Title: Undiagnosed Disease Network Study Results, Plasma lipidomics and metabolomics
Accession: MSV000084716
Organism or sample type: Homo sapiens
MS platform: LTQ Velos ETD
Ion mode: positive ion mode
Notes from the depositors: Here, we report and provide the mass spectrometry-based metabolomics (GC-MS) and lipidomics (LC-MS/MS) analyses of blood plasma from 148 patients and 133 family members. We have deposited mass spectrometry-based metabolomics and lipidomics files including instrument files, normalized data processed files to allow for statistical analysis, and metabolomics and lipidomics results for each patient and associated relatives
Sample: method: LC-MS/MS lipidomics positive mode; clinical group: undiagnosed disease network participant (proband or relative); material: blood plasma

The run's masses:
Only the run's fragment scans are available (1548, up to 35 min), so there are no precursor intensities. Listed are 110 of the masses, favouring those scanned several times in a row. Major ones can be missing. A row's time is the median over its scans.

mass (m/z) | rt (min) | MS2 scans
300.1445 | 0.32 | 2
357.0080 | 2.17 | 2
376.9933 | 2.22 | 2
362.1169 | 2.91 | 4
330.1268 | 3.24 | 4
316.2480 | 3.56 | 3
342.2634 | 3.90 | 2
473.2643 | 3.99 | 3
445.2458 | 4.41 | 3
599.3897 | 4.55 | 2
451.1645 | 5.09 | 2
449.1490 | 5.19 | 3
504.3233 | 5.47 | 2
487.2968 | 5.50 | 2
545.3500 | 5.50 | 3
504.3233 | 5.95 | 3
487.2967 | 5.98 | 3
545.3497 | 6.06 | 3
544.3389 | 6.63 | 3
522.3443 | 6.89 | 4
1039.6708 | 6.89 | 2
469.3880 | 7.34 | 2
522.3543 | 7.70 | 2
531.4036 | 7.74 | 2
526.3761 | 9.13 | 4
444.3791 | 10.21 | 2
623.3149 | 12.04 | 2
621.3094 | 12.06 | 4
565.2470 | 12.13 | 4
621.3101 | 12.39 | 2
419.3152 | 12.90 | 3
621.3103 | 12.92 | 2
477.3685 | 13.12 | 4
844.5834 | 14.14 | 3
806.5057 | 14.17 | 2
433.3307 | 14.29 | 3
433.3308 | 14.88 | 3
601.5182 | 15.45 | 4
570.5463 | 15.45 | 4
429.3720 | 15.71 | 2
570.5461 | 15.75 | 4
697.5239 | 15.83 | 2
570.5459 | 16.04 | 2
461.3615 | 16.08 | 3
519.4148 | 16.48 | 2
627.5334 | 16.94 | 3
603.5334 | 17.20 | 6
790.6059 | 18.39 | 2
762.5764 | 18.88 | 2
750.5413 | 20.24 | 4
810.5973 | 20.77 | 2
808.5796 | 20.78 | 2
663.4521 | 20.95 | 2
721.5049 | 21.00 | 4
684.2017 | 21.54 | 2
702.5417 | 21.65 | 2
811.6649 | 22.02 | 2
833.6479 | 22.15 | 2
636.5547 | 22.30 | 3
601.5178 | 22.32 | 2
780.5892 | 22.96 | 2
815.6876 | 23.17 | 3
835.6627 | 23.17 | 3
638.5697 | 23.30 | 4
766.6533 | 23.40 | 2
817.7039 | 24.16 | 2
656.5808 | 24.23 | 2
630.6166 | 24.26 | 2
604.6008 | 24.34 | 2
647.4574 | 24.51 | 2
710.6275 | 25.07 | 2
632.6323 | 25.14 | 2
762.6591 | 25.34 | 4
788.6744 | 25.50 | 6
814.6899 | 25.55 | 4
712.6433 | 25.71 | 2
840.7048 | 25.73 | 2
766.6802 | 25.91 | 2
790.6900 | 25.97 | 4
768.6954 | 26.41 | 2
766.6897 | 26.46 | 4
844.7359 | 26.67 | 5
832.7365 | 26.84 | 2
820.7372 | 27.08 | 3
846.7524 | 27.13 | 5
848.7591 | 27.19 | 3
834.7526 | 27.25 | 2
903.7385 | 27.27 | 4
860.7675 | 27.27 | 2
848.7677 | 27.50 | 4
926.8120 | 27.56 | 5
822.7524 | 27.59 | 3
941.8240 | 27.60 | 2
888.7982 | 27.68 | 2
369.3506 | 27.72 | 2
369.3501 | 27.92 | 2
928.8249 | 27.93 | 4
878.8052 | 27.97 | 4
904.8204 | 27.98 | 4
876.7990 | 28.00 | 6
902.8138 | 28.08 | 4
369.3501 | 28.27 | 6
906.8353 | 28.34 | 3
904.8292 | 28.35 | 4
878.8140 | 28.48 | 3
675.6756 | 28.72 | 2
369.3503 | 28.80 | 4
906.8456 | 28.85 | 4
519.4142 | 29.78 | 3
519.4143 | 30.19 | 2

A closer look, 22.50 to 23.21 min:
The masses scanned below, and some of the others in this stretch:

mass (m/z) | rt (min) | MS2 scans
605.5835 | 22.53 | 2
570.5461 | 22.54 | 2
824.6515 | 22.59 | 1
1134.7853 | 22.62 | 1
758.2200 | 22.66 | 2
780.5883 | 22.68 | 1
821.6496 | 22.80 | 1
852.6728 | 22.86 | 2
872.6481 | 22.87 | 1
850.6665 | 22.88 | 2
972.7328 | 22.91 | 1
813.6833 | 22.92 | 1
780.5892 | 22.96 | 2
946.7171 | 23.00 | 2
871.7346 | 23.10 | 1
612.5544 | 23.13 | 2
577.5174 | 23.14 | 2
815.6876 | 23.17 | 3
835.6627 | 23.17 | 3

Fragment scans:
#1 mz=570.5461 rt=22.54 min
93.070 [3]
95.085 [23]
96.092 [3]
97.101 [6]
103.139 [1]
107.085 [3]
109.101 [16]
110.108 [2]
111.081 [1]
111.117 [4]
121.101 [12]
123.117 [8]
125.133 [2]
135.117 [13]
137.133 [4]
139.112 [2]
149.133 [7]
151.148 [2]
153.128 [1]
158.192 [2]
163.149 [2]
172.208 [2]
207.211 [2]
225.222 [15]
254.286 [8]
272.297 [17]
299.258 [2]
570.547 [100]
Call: Ion formula probably C35H72NO4+. A better scan would help confirm this. (p = 0.67)

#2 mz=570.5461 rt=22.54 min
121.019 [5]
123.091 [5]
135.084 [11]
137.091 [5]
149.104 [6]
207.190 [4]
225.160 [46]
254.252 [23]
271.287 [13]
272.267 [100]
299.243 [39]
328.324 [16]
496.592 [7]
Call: Ion formula probably C35H72NO4+. A better scan would help confirm this.

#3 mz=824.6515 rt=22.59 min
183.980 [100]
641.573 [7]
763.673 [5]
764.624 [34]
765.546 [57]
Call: Ion formula probably C48H91NO7P+. (p = 0.59)

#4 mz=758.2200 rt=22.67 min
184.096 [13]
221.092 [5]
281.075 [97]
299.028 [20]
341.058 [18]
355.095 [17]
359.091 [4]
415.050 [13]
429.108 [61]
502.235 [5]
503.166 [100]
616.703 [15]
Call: Reads as siloxane background ion. A better scan would help confirm this. (p = 0.93)

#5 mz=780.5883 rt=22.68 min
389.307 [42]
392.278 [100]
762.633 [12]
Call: The ion is C45H83NO7P+. A better scan would help confirm this.

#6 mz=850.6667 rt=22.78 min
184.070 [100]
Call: The ion is C50H93NO7P+.

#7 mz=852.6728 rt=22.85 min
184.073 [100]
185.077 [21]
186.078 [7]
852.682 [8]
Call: Probably PC O-42:5, C50H92NO7P, as [M+H]+. The selected precursor is its M+2 isotope peak. (p = 0.73)

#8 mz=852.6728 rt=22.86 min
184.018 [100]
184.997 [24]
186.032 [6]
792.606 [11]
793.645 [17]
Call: Ion formula probably C50H93NO7P+. The selected precursor is its M+2 isotope peak.

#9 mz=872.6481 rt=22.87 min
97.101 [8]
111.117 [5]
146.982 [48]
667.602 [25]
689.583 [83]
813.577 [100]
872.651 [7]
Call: Assigned product ions: 813.577 C47H83NaO7P+, 146.982 C2H5NaO4P+, 111.117 C8H15+, 97.101 C7H13+. Likely formula C50H92NO7P ([M+Na]+, ion C50H92NNaO7P+). (p = 0.97) Class: Glycerophospholipids.

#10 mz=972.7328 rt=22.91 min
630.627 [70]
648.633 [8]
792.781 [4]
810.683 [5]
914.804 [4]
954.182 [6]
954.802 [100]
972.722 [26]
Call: Ion formula probably C54H102NO13+. A better scan would help confirm this.

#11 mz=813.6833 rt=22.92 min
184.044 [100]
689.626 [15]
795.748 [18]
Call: Lipid SM 42:2;O2 (C47H93N2O6P, [M+H]+); chains and positions are not fixed. A better scan would help confirm this. (p = 0.92)

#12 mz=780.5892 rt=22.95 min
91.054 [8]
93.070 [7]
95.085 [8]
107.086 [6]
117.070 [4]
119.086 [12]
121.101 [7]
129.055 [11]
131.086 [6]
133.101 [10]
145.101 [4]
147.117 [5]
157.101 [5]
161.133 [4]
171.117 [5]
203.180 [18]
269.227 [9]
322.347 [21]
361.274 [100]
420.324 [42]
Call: The ion is C45H83NO7P+. (p = 1.00)

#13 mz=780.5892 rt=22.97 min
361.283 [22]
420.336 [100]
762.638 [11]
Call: Ion formula probably C45H83NO7P+. (p = 0.87)

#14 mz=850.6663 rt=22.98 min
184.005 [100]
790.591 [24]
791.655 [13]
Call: Comes out with scan 9, and together they fit one molecule, C50H92NO7P, as [M+Na]+ there and [M+H]+ here. So this ion is probably C50H93NO7P+.

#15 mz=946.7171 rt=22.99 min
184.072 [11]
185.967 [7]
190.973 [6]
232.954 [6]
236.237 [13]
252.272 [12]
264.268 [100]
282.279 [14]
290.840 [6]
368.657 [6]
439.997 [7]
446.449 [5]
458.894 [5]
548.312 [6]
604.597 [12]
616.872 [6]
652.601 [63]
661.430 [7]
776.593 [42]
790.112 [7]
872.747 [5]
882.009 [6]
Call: Assigned ions: 776.593 C42H82NO11+, 264.268 C18H34N+. Likely formula C52H99NO13 ([M+H]+, ion C52H100NO13+). (p = 1.00)

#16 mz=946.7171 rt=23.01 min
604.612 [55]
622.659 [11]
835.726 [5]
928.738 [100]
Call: The ion is C52H100NO13+. A better scan would help confirm this. Some main peaks are unassigned, so the spectrum may be mixed.

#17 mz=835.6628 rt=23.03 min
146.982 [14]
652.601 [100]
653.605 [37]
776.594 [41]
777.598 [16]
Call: Fragment formulas: 776.594 C44H84NNaO6P+, 146.982 C2H5NaO4P+. Lipid SM 42:2;O2 (C47H93N2O6P, [M+Na]+); chains and positions are not fixed. (p = 1.00)

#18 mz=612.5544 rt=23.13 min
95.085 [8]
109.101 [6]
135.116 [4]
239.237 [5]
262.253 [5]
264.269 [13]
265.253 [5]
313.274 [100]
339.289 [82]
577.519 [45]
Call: [M+NH4]+ of DG 16:0_18:1, C37H70O5 (rule-based lipid annotation).

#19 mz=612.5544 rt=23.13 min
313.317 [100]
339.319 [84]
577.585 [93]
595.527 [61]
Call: Ion formula probably C37H74NO5+. Some main peaks are unassigned, so the spectrum may be mixed.

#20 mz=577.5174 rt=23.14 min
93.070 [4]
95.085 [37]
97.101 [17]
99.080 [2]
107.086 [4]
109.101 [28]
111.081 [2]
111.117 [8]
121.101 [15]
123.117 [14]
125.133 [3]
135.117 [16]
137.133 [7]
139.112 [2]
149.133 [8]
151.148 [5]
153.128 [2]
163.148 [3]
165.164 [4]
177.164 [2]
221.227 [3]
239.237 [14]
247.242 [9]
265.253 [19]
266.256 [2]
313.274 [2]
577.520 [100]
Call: Appears at about the same time as scan 18, and the two masses fit one molecule, C37H70O5, as [M+NH4]+ there and [M+H-H2O]+ here. So this ion is probably C37H69O4+.

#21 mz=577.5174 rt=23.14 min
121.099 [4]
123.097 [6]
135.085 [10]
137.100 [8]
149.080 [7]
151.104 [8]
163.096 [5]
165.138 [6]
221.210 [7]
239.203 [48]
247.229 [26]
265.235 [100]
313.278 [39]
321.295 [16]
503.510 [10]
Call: Elutes with scan 18, and the two masses fit one molecule, C37H70O5, as [M+NH4]+ there and [M+H-H2O]+ here. The ion is then C37H69O4+.

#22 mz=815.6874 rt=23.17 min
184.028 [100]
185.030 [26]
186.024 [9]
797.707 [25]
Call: A weak lead: SM 42:2;O2, C47H93N2O6P, [M+H]+. The selected precursor is its M+2 isotope peak. (p = 0.59)

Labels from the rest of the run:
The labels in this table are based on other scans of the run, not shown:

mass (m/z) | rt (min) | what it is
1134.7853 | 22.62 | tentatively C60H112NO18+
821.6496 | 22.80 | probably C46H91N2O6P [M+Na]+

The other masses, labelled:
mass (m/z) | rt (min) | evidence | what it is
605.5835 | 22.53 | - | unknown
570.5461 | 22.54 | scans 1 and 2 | tentatively C35H72NO4+
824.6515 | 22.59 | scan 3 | tentatively C48H91NO7P+
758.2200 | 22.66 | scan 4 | probably a siloxane background ion
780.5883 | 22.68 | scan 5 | probably C45H83NO7P+
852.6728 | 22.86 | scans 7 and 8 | perhaps an isotope peak of C50H93NO7P+
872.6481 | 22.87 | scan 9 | probably C50H92NO7P [M+Na]+
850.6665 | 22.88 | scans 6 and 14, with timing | probably [M+H]+ of the molecule that gives 872.6481 (C50H92NO7P)
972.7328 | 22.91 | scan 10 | tentatively C54H102NO13+
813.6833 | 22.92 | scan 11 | likely SM 42:2;O2, C47H93N2O6P [M+H]+
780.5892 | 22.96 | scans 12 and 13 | C45H83NO7P+
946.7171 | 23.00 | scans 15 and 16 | probably C52H99NO13 [M+H]+
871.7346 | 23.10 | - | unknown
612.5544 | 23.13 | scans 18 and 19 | DG 16:0_18:1, C37H70O5 [M+NH4]+
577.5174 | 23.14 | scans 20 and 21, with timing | probably [M+H-H2O]+ of the molecule that gives 612.5544 (DG 16:0_18:1)
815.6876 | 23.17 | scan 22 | perhaps an isotope peak of C47H94N2O6P+
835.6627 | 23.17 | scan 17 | SM 42:2;O2, C47H93N2O6P [M+Na]+

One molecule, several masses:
- At 22.87 min, 2 masses probably come from one molecule, C50H92NO7P: 872.6481 [M+Na]+ and 850.6665 [M+H]+.
- At 23.13 min, 2 masses probably come from one molecule, DG 16:0_18:1 (C37H70O5): 612.5544 [M+NH4]+ and 577.5174 [M+H-H2O]+.